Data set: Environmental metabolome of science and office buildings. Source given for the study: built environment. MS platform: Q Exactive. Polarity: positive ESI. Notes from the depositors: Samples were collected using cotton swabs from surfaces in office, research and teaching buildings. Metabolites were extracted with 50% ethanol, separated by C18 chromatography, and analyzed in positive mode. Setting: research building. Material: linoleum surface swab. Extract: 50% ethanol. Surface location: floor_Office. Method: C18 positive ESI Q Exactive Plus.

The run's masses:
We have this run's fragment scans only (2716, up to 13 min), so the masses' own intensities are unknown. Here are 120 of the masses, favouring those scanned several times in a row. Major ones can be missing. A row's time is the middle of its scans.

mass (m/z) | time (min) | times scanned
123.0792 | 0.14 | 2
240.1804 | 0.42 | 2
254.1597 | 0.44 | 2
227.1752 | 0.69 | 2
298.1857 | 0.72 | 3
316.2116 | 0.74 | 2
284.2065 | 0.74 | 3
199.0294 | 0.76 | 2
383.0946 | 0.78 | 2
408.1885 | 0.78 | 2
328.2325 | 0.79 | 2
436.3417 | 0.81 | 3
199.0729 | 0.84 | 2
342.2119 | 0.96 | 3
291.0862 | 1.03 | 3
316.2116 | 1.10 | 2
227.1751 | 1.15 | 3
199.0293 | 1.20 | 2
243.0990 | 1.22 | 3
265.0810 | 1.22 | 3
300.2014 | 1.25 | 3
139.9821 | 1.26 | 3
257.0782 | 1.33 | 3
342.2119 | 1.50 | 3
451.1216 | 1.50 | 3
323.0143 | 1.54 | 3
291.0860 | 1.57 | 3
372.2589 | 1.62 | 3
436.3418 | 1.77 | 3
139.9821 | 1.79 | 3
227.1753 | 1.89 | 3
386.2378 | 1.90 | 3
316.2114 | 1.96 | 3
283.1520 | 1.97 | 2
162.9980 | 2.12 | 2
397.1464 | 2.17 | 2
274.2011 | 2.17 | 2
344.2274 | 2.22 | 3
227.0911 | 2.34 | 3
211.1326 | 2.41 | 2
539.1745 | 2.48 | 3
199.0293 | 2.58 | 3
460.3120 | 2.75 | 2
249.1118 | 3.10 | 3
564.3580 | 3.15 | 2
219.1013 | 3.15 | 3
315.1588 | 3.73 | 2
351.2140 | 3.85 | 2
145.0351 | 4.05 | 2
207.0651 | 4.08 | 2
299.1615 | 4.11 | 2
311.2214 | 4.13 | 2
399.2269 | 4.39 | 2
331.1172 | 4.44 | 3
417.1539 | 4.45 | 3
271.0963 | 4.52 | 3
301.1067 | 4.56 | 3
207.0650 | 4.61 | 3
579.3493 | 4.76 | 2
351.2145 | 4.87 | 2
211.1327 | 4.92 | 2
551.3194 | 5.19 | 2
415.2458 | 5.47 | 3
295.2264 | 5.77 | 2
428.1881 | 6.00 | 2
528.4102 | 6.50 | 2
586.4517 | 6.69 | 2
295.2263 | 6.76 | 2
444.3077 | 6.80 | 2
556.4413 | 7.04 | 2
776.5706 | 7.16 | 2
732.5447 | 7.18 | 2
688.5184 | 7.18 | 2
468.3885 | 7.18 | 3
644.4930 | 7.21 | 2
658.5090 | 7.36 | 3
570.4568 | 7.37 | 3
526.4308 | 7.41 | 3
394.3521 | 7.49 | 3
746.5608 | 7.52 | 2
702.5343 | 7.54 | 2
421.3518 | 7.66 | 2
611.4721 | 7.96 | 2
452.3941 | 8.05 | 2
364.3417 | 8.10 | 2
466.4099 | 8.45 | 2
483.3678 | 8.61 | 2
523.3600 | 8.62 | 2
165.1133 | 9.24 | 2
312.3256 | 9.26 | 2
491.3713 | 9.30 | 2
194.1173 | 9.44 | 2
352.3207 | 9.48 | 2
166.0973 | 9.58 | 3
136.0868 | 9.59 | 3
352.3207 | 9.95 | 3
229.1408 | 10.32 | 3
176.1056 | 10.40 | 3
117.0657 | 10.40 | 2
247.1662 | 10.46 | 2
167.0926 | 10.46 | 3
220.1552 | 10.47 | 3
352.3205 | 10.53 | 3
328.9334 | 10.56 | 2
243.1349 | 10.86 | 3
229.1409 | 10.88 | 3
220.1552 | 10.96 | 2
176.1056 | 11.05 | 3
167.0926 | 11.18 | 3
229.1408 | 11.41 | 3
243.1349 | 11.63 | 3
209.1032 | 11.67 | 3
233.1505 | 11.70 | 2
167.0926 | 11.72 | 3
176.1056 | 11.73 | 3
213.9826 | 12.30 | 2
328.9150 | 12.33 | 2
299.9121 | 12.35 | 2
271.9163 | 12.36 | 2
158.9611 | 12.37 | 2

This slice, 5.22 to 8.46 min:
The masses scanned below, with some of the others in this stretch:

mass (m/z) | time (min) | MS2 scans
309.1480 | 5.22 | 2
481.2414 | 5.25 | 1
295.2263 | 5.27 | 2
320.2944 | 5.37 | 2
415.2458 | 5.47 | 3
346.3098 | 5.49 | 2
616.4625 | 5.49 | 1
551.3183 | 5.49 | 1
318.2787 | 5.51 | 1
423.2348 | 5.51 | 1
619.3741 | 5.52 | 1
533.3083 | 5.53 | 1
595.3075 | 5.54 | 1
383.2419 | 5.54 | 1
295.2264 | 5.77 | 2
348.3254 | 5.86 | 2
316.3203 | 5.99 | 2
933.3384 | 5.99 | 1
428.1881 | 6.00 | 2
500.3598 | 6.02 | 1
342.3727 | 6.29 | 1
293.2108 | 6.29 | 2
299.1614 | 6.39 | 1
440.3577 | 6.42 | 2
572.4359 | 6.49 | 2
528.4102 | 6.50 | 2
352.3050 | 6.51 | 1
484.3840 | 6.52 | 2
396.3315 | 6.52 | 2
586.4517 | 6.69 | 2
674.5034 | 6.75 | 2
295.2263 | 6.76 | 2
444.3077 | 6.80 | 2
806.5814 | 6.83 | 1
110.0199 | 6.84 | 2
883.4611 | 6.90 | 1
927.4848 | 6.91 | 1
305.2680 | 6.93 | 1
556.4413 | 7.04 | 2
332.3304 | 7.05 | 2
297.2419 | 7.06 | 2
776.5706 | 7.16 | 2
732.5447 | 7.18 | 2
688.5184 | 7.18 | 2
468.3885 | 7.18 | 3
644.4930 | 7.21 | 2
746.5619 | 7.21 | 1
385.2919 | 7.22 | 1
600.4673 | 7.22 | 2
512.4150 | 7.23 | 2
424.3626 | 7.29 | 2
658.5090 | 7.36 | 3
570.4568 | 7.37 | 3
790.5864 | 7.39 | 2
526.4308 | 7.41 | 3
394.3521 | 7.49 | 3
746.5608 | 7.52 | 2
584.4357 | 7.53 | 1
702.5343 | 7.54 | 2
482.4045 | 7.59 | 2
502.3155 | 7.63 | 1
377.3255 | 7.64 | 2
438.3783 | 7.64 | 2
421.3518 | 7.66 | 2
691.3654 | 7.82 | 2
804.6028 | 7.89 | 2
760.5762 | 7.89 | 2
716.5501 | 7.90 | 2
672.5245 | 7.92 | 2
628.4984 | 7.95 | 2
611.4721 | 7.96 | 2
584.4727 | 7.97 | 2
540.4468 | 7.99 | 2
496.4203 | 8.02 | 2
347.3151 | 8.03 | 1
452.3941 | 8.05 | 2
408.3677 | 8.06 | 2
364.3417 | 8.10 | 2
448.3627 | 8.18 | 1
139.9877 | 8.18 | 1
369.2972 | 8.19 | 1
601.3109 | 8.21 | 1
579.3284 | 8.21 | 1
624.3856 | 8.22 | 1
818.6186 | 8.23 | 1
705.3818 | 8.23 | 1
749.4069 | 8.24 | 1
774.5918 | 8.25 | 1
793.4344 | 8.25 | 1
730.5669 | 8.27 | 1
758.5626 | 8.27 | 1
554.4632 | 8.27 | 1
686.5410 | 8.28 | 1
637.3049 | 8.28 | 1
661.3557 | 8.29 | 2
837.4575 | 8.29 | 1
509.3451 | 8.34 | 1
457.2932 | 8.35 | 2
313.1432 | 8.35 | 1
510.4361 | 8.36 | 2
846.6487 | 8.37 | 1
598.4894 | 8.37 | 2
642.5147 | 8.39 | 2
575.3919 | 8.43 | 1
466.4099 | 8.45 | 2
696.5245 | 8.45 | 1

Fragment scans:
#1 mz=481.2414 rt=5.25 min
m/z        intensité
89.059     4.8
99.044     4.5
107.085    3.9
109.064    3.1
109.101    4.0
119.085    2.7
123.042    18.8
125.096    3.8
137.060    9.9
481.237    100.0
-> Fragments with one fitting formula: 137.060 C8H9O2+, 125.096 C8H13O+, 119.085 C9H11+, 109.101 C8H13+, 107.085 C8H11+, 99.044 C5H7O2+, 89.059 C4H9O2+.

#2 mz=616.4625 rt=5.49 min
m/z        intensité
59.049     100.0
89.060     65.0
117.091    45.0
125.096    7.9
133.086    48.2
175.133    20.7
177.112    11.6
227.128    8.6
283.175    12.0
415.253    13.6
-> Ion formula probably C30H66NO11+. This ion alone may not settle the call. Confidence 0.88.
Peaks:
415.253 C18H39O10+
283.175 C12H27O7+
227.128 C12H19O4+
177.112 C8H17O4+
175.133 C9H19O3+
133.086 C6H13O3+
125.096 C8H13O+
117.091 C6H13O2+
89.060 C4H9O2+
59.049 C3H7O+

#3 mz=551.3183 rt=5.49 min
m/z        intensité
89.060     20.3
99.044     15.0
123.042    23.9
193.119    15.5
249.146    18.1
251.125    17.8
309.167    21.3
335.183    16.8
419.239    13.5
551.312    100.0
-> Fragments with one fitting formula: 99.044 C5H7O2+, 89.060 C4H9O2+. Tentative formulas, best first: C28H48NaO9+ 0.09.

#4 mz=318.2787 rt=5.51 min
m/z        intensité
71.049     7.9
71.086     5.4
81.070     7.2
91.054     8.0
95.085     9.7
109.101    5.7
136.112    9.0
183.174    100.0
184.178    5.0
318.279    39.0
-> C21H36NO+; most likely C21H36NO as [M]+. No structure assigned. Confidence 0.78.
Ranked candidates for C21H36NO [M]+:
CCCCCCCCC(=O)CCC[N+](C)(C)Cc1ccccc1 (in silico) 0.13
something else 0.87
Peaks:
318.279 precursor
183.174 C12H23O+
136.112 C9H14N+
109.101 C8H13+
95.085 C7H11+
91.054 C7H7+
81.070 C6H9+
71.086 C5H11+
71.049 C4H7O+

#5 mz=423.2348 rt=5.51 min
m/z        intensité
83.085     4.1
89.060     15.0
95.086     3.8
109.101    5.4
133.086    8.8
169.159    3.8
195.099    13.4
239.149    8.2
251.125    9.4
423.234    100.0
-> C21H36NaO7+; most likely C21H36O7 as [M+Na]+. No structure assigned. Confidence 0.85.
Peaks:
423.234 precursor
251.125 C12H20NaO4+
239.149 C10H23O6+
195.099 C9H16NaO3+
169.159 C11H21O+
133.086 C6H13O3+
109.101 C8H13+
95.086 C7H11+
89.060 C4H9O2+
83.085 C6H11+

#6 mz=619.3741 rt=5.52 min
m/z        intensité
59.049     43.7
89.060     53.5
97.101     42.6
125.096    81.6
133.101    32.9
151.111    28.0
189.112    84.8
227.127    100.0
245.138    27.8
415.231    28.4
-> Fragments with one fitting formula: 151.111 C10H15O+, 133.101 C10H13+, 125.096 C8H13O+, 97.101 C7H13+, 89.060 C4H9O2+, 59.049 C3H7O+.

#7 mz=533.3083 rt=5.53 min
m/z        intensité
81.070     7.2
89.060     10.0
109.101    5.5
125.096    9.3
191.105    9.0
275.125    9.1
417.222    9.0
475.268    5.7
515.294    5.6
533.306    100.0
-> Fragments with one fitting formula: 125.096 C8H13O+, 109.101 C8H13+, 89.060 C4H9O2+, 81.070 C6H9+. Tentative formulas, best first: C28H46NaO8+ 0.39.

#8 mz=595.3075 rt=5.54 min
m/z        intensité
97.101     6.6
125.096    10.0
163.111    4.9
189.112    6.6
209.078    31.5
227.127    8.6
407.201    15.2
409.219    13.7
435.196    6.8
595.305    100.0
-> Ion formula probably C29H48NaO11+. This ion alone may not settle the call. Confidence 0.73.
Peaks:
595.305 precursor
409.219 C20H34NaO7+
227.127 C12H19O4+
209.078 C9H14NaO4+
189.112 C9H17O4+
163.111 C11H15O+
125.096 C8H13O+
97.101 C7H13+

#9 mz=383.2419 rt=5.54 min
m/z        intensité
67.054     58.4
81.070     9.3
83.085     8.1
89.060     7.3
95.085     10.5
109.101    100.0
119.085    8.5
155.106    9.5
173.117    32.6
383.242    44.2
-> Comes out with scan 5, and the two masses fit one molecule, C21H36O7, as [M+Na]+ there and [M+H-H2O]+ here. So this ion is probably C21H35O6+.
Peaks:
383.242 precursor
173.117 C9H17O3+
155.106 C9H15O2+
119.085 C9H11+
109.101 C8H13+
95.085 C7H11+
83.085 C6H11+
81.070 C6H9+
67.054 C5H7+

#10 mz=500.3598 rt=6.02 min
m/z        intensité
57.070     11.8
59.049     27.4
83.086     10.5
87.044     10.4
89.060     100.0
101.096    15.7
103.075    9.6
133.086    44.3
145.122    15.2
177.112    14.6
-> Ion formula probably C27H50NO7+. This spectrum alone may not be enough to confirm it. Confidence 0.54.
Peaks:
145.122 C8H17O2+
103.075 C5H11O2+
101.096 C6H13O+
87.044 C4H7O2+
83.086 C6H11+
59.049 C3H7O+
57.070 C4H9+

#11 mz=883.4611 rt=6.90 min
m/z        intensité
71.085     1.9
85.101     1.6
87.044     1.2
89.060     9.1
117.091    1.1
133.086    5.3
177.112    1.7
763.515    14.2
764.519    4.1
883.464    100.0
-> Fragments with one fitting formula: 133.086 C6H13O3+, 117.091 C6H13O2+, 89.060 C4H9O2+, 87.044 C4H7O2+, 85.101 C6H13+, 71.085 C5H11+.

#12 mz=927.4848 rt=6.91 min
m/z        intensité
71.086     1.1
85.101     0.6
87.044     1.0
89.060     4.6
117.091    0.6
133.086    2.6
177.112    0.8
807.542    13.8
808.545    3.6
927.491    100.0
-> Fragments with one fitting formula: 133.086 C6H13O3+, 89.060 C4H9O2+, 87.044 C4H7O2+, 71.086 C5H11+.

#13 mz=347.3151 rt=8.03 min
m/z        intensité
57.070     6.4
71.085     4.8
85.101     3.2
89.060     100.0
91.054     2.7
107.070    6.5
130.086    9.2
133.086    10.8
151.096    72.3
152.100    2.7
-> [M+H]+ of C20H42O4; probably 2-[2-(2-tetradecoxyethoxy)ethoxy]ethanol, CCCCCCCCCCCCCCOCCOCCOCCO or a near isomer. Confidence 0.74. Likely class: Organooxygen compounds.
Peaks:
151.096 C6H15O4+
107.070 C4H11O3+
71.085 C5H11+
57.070 C4H9+

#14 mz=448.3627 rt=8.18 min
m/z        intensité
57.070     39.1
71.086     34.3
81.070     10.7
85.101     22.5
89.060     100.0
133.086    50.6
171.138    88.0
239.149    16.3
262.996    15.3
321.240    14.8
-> Ion formula probably C24H50NO6+. This ion alone may not settle the call. Confidence 0.60.
Peaks:
239.149 C10H23O6+
171.138 C10H19O2+
85.101 C6H13+
81.070 C6H9+
71.086 C5H11+
57.070 C4H9+

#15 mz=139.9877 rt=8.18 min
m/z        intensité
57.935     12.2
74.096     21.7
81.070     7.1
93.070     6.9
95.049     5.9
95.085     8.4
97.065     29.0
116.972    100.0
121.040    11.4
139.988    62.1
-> Likely inorganic or metal-containing ion. This scan alone may not settle the call. Confidence 0.78.

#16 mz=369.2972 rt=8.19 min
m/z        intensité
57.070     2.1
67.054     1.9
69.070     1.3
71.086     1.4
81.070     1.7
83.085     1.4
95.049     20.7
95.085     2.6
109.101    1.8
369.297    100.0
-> Tentatively 2-[2-(2-tetradecoxyethoxy)ethoxy]ethanol, CCCCCCCCCCCCCCOCCOCCOCCO or a related isomer (C20H42O4, [M+Na]+). Confidence 0.52. Likely class: Organooxygen compounds. This ion alone may not settle the call.
Peaks:
369.297 precursor
109.101 C8H13+
95.085 C7H11+
95.049 C6H7O+
83.085 C6H11+
81.070 C6H9+
71.086 C5H11+
69.070 C5H9+
67.054 C5H7+
57.070 C4H9+

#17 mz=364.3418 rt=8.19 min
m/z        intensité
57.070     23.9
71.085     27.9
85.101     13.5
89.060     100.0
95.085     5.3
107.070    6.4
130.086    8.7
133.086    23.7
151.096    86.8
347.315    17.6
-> Elutes with scan 13, and together they fit one molecule, C20H42O4, as [M+H]+ there and [M+NH4]+ here. Tentatively 2-[2-(2-tetradecoxyethoxy)ethoxy]ethanol, CCCCCCCCCCCCCCOCCOCCOCCO or a related isomer (C20H42O4, [M+NH4]+). Confidence 0.63. Likely class: Organooxygen compounds.
Peaks:
347.315 C20H43O4+ loss of NH3
151.096 C6H15O4+
107.070 C4H11O3+
95.085 C7H11+
85.101 C6H13+
71.085 C5H11+
57.070 C4H9+

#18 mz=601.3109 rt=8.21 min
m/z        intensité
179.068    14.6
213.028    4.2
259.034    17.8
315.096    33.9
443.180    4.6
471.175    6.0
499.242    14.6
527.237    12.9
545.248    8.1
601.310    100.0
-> C28H51NaO10P+; most likely C28H51O10P as [M+Na]+. No structure assigned. Confidence 0.84.
Peaks:
601.310 precursor
545.248 C24H43NaO10P+ loss of C4H8
527.237 C24H41NaO9P+ loss of C4H10O
499.242 C23H41NaO8P+
471.175 C20H33NaO9P+
443.180 C19H33NaO8P+
315.096 C12H21NaO6P+
259.034 C8H13NaO6P+
213.028 C7H11NaO4P+
179.068 C8H12NaO3+

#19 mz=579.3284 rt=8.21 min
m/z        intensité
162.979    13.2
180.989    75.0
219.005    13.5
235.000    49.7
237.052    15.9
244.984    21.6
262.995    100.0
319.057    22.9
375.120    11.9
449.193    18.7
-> Elutes with scan 18, and the two masses fit one molecule, C28H51O10P, as [M+Na]+ there and [M+H]+ here. That would make the ion C28H52O10P+.
Peaks:
449.193 C20H34O9P+
262.995 C8H8O8P+
244.984 C8H6O7P+
237.052 C8H14O6P+
235.000 C7H8O7P+
219.005 C7H8O6P+
180.989 C4H6O6P+
162.979 C4H4O5P+

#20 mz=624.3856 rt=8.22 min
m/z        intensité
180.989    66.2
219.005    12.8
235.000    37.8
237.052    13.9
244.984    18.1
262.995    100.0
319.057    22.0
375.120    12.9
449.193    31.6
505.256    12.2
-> Ion formula probably C30H59NO10P+. Confidence 0.67.
Peaks:
319.057 C12H16O8P+
262.995 C8H8O8P+
244.984 C8H6O7P+
237.052 C8H14O6P+
235.000 C7H8O7P+
219.005 C7H8O6P+
180.989 C4H6O6P+

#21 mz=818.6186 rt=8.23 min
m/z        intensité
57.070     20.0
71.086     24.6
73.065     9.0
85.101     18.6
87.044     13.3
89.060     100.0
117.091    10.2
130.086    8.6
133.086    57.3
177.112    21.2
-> Tentatively CCCCCCCCCCCCCCCOCCOCCOCCOCCOCCOCCOCCOCCOCCOCCOCCOCCOCCO or a related isomer (C41H84O14, [M+NH4]+). Confidence 0.51. Likely class: Organooxygen compounds.
Peaks:
177.112 C8H17O4+
133.086 C6H13O3+
117.091 C6H13O2+
89.060 C4H9O2+
87.044 C4H7O2+
85.101 C6H13+
73.065 C4H9O+
71.086 C5H11+
57.070 C4H9+

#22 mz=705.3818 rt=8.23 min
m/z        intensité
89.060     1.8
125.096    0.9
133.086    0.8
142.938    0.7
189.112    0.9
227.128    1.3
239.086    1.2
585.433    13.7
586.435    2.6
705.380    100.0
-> Fragments with one fitting formula: 133.086 C6H13O3+, 125.096 C8H13O+, 89.060 C4H9O2+.

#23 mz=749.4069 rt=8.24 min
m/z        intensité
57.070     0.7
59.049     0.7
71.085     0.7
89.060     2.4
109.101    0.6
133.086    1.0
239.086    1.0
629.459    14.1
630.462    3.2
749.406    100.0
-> Fragments with one fitting formula: 133.086 C6H13O3+, 89.060 C4H9O2+.

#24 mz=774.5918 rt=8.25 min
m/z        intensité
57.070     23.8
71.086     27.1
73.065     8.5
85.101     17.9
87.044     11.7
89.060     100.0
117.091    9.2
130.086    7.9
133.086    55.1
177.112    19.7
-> C39H84NO13+; most likely C39H80O13 as [M+NH4]+. No structure assigned. Confidence 0.78.
Ranked candidates for C39H80O13 [M+NH4]+:
CCCCCCCCCCCCCCCOCCOCCOCCOCCOCCOCCOCCOCCOCCOCCOCCOCCO 0.08
CCCCCCCCCCCCCOCC(C)OCC(C)OCCOCCOCCOCCOCCOCCOCCOCCOCCOCCO (in silico) 0.03
CCCCCCCCCCCCOCC(C)OCC(C)OCC(C)OCCOCCOCCOCCOCCOCCOCCOCCOCCO (in silico) 0.03
something else 0.86
Peaks:
177.112 C8H17O4+
133.086 C6H13O3+
117.091 C6H13O2+
89.060 C4H9O2+
87.044 C4H7O2+
85.101 C6H13+
73.065 C4H9O+
71.086 C5H11+
57.070 C4H9+

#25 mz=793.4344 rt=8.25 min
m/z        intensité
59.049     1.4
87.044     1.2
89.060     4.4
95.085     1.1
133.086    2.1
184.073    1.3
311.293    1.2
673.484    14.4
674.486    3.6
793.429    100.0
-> Fragments with one fitting formula: 133.086 C6H13O3+, 95.085 C7H11+, 89.060 C4H9O2+, 87.044 C4H7O2+, 59.049 C3H7O+.

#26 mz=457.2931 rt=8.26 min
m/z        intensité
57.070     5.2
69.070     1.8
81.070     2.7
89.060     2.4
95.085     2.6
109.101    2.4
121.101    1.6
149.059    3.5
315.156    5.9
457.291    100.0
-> Ion formula probably C26H42NaO5+. This ion alone may not settle the call. Confidence 0.62.
Peaks:
457.291 precursor
315.156 C17H24NaO4+
149.059 C9H9O2+
121.101 C9H13+
109.101 C8H13+
95.085 C7H11+
81.070 C6H9+
69.070 C5H9+
57.070 C4H9+

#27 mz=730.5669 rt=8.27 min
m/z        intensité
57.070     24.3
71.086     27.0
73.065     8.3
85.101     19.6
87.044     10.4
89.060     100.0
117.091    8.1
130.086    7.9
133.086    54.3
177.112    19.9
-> Tentatively CCCCCCCCCCCCCCCOCCOCCOCCOCCOCCOCCOCCOCCOCCOCCOCCO or a related isomer (C37H76O12, [M+NH4]+). Confidence 0.52.
Ranked candidates for C37H76O12 [M+NH4]+:
CCCCCCCCCCCCCCCOCCOCCOCCOCCOCCOCCOCCOCCOCCOCCOCCO 0.37
something else 0.63
Peaks:
177.112 C8H17O4+
133.086 C6H13O3+
117.091 C6H13O2+
89.060 C4H9O2+
87.044 C4H7O2+
85.101 C6H13+
73.065 C4H9O+
71.086 C5H11+
57.070 C4H9+

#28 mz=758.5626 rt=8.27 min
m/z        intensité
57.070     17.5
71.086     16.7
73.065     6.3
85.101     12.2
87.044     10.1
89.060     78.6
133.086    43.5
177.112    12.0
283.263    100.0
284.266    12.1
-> Tentatively CCCCCCCCCCCCCCCC(=O)OCCOCCOCCOCCOCCOCCOCCOCCOCCOCCOCCO or a related isomer (C38H76O13, [M+NH4]+). Confidence 0.67.
Peaks:
283.263 C18H35O2+
177.112 C8H17O4+
133.086 C6H13O3+
89.060 C4H9O2+
87.044 C4H7O2+
85.101 C6H13+
73.065 C4H9O+
71.086 C5H11+
57.070 C4H9+

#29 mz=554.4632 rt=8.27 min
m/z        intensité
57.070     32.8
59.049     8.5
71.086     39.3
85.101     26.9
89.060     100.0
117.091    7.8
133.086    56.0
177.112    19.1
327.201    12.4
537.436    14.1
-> Tentatively CCCCCCCCCCCCCCCOCCOCCOCCOCCOCCOCCOCCO or a related isomer (C29H60O8, [M+NH4]+). Confidence 0.64.
Peaks:
537.436 C29H61O8+ loss of NH3
327.201 C14H31O8+
117.091 C6H13O2+
85.101 C6H13+
71.086 C5H11+
59.049 C3H7O+
57.070 C4H9+

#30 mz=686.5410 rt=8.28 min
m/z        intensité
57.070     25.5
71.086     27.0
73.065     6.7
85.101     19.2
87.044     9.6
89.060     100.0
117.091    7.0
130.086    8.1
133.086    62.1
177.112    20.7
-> Tentatively CCCCCCCCCCCCCCCOCCOCCOCCOCCOCCOCCOCCOCCOCCOCCO or a related isomer (C35H72O11, [M+NH4]+). Confidence 0.52. Likely class: Organooxygen compounds.
Ranked candidates for C35H72O11 [M+NH4]+:
CCCCCCCCCCCCCCCOCCOCCOCCOCCOCCOCCOCCOCCOCCOCCO 0.40
something else 0.60
Peaks:
177.112 C8H17O4+
133.086 C6H13O3+
117.091 C6H13O2+
89.060 C4H9O2+
87.044 C4H7O2+
85.101 C6H13+
73.065 C4H9O+
71.086 C5H11+
57.070 C4H9+

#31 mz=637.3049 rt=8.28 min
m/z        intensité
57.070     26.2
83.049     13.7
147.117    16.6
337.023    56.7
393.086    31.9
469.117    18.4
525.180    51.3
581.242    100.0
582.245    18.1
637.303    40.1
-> Ion formula probably C33H51O8P2+. Confidence 0.58.
Ranked candidates for C33H50O8P2 [M+H]+:
CC(C)(C)c1ccc(OP2(=O)OCC3(CO2)COP(=O)(Oc2ccc(C(C)(C)C)cc2C(C)(C)C)OC3)c(C(C)(C)C)c1 0.47
something else 0.53
Peaks:
637.303 precursor
581.242 C29H43O8P2+ loss of C4H8
525.180 C25H35O8P2+
469.117 C21H27O8P2+
393.086 C15H23O8P2+
337.023 C11H15O8P2+
147.117 C11H15+
83.049 C5H7O+
57.070 C4H9+

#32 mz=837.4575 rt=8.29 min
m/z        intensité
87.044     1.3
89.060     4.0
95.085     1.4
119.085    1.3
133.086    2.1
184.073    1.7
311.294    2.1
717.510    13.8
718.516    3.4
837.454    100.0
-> Fragments with one fitting formula: 133.086 C6H13O3+, 119.085 C9H11+, 95.085 C7H11+, 89.060 C4H9O2+, 87.044 C4H7O2+.

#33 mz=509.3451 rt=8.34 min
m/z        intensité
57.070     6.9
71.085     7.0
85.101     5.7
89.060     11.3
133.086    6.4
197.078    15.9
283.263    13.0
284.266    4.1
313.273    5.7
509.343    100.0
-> C27H50NaO7+; most likely C27H50O7 as [M+Na]+. No structure assigned. Confidence 0.89.
Peaks:
509.343 precursor
313.273 C19H37O3+
283.263 C18H35O2+
197.078 C8H14NaO4+
85.101 C6H13+
71.085 C5H11+
57.070 C4H9+

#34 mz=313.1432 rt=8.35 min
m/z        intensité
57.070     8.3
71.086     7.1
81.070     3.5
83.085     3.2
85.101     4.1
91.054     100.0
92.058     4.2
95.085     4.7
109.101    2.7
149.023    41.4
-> Tentatively Benzyl butyl phthalate, CCCCOC(=O)c1ccccc1C(=O)OCc1ccccc1 or a related isomer (C19H20O4, [M+H]+). Confidence 0.68. Likely class: Benzene and substituted derivatives.
Peaks:
149.023 C8H5O3+
95.085 C7H11+
91.054 C7H7+
85.101 C6H13+
71.086 C5H11+
57.070 C4H9+

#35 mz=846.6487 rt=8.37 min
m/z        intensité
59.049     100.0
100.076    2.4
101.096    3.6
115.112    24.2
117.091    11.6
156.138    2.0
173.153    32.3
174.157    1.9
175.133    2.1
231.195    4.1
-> C43H92NO14+; most likely C43H88O14 as [M+NH4]+. No structure assigned. Confidence 0.77. Likely class: Organooxygen compounds. This scan alone may not settle the call.
Ranked candidates for C43H88O14 [M+NH4]+:
CCCCCCCCCCCCOCC(C)OCC(C)OCC(C)OCC(C)OCC(C)OCCOCCOCCOCCOCCOCCOCCOCCO (in silico) 0.10
something else 0.90
Peaks:
231.195 C13H27O3+
173.153 C10H21O2+
117.091 C6H13O2+
115.112 C7H15O+
59.049 C3H7O+

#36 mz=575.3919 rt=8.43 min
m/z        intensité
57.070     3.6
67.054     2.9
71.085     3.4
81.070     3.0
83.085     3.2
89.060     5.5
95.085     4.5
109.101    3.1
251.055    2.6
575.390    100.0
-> Fragments with one fitting formula: 109.101 C8H13+, 95.085 C7H11+, 89.060 C4H9O2+, 83.085 C6H11+, 81.070 C6H9+, 71.085 C5H11+, 67.054 C5H7+, 57.070 C4H9+. Tentative formulas, best first: C34H55O7+ 0.20.

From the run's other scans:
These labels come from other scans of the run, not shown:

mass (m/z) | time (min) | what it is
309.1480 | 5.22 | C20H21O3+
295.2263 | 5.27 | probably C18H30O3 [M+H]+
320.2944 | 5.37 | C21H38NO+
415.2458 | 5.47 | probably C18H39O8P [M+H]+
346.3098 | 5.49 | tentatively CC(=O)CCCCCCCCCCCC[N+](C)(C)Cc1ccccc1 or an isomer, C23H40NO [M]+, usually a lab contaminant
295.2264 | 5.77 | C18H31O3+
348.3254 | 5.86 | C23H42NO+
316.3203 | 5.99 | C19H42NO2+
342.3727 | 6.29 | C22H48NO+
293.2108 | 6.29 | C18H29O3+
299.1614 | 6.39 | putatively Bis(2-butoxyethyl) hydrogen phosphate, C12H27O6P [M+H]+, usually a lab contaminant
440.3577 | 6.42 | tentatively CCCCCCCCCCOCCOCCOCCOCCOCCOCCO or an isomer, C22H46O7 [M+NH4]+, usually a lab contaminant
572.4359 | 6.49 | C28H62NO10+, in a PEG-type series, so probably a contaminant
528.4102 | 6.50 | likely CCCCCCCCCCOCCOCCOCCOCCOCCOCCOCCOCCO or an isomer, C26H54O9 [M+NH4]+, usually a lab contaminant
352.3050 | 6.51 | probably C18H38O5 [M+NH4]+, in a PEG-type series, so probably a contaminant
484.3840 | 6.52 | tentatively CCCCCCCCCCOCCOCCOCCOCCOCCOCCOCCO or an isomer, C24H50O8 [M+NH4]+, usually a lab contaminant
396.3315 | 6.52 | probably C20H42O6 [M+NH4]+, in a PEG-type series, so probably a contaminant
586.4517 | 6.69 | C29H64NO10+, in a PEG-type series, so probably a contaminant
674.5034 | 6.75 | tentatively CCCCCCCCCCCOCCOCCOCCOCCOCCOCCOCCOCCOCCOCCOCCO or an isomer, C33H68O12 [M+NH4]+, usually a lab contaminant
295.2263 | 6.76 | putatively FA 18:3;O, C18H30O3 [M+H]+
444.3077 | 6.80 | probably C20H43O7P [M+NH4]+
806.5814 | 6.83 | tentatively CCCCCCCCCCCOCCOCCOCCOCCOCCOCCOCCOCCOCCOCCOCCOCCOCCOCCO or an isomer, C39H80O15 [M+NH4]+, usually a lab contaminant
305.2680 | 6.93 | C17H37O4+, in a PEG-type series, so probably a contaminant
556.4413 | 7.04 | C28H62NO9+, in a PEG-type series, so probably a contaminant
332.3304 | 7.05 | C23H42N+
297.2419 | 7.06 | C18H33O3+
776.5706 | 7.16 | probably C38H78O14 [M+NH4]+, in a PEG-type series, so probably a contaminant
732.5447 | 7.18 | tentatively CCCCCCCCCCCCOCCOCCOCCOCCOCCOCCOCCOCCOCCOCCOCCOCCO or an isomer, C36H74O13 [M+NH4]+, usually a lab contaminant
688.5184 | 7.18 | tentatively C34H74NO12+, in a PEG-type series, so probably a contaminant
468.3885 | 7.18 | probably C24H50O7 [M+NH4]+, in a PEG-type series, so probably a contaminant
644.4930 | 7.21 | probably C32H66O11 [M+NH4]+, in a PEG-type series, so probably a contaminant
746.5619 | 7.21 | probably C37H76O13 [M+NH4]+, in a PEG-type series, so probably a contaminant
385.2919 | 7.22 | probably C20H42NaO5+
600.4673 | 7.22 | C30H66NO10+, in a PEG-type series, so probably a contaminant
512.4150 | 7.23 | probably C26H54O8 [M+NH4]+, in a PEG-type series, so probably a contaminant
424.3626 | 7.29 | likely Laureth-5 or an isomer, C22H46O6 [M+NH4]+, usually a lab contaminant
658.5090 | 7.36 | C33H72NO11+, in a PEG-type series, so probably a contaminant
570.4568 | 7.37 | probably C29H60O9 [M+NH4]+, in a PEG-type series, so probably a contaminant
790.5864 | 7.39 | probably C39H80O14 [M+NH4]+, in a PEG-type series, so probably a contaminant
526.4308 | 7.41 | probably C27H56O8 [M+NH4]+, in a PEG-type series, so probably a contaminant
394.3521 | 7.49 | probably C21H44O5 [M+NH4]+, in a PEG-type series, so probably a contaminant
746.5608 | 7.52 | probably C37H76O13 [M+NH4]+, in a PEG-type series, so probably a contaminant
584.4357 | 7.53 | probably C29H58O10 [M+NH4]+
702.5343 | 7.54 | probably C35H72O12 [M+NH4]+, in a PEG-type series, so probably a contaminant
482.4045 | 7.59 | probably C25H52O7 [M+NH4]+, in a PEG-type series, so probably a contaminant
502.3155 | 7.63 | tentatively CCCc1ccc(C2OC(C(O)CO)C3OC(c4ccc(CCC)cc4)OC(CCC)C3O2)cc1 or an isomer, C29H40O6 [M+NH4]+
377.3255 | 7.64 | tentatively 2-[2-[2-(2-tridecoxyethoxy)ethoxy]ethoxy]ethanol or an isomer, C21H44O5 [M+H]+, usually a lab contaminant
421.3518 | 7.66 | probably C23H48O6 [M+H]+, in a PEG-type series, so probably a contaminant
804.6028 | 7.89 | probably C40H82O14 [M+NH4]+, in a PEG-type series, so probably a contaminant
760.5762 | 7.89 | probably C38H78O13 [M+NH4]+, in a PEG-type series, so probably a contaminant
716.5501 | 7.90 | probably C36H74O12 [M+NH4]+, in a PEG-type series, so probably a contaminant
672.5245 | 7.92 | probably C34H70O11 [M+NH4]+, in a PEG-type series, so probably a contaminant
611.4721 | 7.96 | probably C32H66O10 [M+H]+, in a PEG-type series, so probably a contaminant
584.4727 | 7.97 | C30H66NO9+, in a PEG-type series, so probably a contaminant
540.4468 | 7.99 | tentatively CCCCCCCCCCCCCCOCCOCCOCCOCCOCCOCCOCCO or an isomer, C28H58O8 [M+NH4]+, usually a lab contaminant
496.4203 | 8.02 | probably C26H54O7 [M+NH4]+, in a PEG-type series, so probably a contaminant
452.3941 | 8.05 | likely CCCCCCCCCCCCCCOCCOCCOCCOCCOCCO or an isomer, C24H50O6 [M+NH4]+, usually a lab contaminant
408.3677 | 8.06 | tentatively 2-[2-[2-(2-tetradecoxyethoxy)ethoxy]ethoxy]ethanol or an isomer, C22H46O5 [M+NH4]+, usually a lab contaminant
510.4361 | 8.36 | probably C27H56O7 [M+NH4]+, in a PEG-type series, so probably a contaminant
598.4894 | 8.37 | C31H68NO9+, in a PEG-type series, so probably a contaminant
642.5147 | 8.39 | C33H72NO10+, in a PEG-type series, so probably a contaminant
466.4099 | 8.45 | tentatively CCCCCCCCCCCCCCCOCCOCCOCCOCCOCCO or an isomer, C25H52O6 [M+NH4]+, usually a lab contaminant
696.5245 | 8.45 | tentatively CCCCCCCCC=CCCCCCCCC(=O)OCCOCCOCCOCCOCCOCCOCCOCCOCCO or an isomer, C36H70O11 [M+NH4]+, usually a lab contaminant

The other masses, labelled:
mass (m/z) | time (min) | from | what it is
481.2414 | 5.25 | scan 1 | unknown
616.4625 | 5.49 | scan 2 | tentatively C30H66NO11+
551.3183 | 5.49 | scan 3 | unknown
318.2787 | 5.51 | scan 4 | probably C21H36NO [M]+
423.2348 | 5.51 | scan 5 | probably C21H36O7 [M+Na]+
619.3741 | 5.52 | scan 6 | unknown
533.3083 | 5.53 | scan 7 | unknown
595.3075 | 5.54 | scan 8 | tentatively C29H48NaO11+
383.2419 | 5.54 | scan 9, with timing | probably [M+H-H2O]+ of the molecule that gives 423.2348 (C21H36O7)
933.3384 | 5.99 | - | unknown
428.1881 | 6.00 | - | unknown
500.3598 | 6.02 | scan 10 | tentatively C27H50NO7+
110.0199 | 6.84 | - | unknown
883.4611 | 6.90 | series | probably an ethoxylated polymer, one of a series with steps of C2H4O
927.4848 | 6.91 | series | probably an ethoxylated polymer, one of a series with steps of C2H4O
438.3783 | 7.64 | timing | probably [M+NH4]+ of the molecule that gives 421.3518 (C23H48O6), in a PEG-type series, so probably a contaminant
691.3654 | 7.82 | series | probably an ethoxylated polymer, one of a series with steps of C2H4O
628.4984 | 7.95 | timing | probably [M+NH4]+ of the molecule that gives 611.4721 (C32H66O10), in a PEG-type series, so probably a contaminant
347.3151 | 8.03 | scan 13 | likely 2-[2-(2-tetradecoxyethoxy)ethoxy]ethanol or an isomer, C20H42O4 [M+H]+, usually a lab contaminant
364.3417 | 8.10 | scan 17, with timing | probably [M+NH4]+ of the molecule that gives 347.3151 (likely 2-[2-(2-tetradecoxyethoxy)ethoxy]ethanol or an isomer), usually a lab contaminant
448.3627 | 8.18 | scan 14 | tentatively C24H50NO6+
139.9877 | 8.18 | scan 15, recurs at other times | probably an inorganic or metal-containing ion (perhaps background, or a peak's tail)
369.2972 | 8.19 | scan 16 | tentatively 2-[2-(2-tetradecoxyethoxy)ethoxy]ethanol or an isomer, C20H42O4 [M+Na]+, usually a lab contaminant
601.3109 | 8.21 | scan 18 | probably C28H51O10P [M+Na]+
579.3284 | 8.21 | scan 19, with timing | probably [M+H]+ of the molecule that gives 601.3109 (C28H51O10P)
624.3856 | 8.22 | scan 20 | tentatively C30H59NO10P+
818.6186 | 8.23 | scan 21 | tentatively CCCCCCCCCCCCCCCOCCOCCOCCOCCOCCOCCOCCOCCOCCOCCOCCOCCOCCO or an isomer, C41H84O14 [M+NH4]+, usually a lab contaminant
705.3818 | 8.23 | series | probably an ethoxylated polymer, one of a series with steps of C2H4O
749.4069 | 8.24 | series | probably an ethoxylated polymer, one of a series with steps of C2H4O
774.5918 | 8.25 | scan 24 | probably C39H80O13 [M+NH4]+, in a PEG-type series, so probably a contaminant
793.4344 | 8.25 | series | probably an ethoxylated polymer, one of a series with steps of C2H4O
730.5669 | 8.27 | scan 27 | tentatively CCCCCCCCCCCCCCCOCCOCCOCCOCCOCCOCCOCCOCCOCCOCCOCCO or an isomer, C37H76O12 [M+NH4]+, usually a lab contaminant
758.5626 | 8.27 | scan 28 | tentatively CCCCCCCCCCCCCCCC(=O)OCCOCCOCCOCCOCCOCCOCCOCCOCCOCCOCCO or an isomer, C38H76O13 [M+NH4]+, usually a lab contaminant
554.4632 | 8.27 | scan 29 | tentatively CCCCCCCCCCCCCCCOCCOCCOCCOCCOCCOCCOCCO or an isomer, C29H60O8 [M+NH4]+, usually a lab contaminant
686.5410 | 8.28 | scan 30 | tentatively CCCCCCCCCCCCCCCOCCOCCOCCOCCOCCOCCOCCOCCOCCOCCO or an isomer, C35H72O11 [M+NH4]+, usually a lab contaminant
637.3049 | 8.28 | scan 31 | tentatively C33H51O8P2+
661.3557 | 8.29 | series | probably an ethoxylated polymer, one of a series with steps of C2H4O
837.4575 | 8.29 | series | probably an ethoxylated polymer, one of a series with steps of C2H4O
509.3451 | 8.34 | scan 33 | probably C27H50O7 [M+Na]+
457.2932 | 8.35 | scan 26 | tentatively C26H42NaO5+
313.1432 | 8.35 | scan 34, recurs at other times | tentatively Benzyl butyl phthalate or an isomer, C19H20O4 [M+H]+, usually a lab contaminant (perhaps background, or a peak's tail)
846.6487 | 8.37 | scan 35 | probably C43H88O14 [M+NH4]+
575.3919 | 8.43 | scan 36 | unknown

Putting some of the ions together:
- At 5.51 min, 2 masses probably come from one molecule, C21H36O7: 423.2348 [M+Na]+ and 383.2419 [M+H-H2O]+.
- At 7.66 min, 2 masses probably come from one molecule, C23H48O6, in a PEG-type series, so probably a contaminant: 421.3518 [M+H]+ and 438.3783 [M+NH4]+.
- At 7.96 min, 2 masses probably come from one molecule, C32H66O10, in a PEG-type series, so probably a contaminant: 611.4721 [M+H]+ and 628.4984 [M+NH4]+.
- At 8.03 min, 2 masses probably come from one molecule, likely 2-[2-(2-tetradecoxyethoxy)ethoxy]ethanol or an isomer (C20H42O4), usually a lab contaminant: 347.3151 [M+H]+ and 364.3417 [M+NH4]+.
- At 8.21 min, 2 masses probably come from one molecule, C28H51O10P: 601.3109 [M+Na]+ and 579.3284 [M+H]+.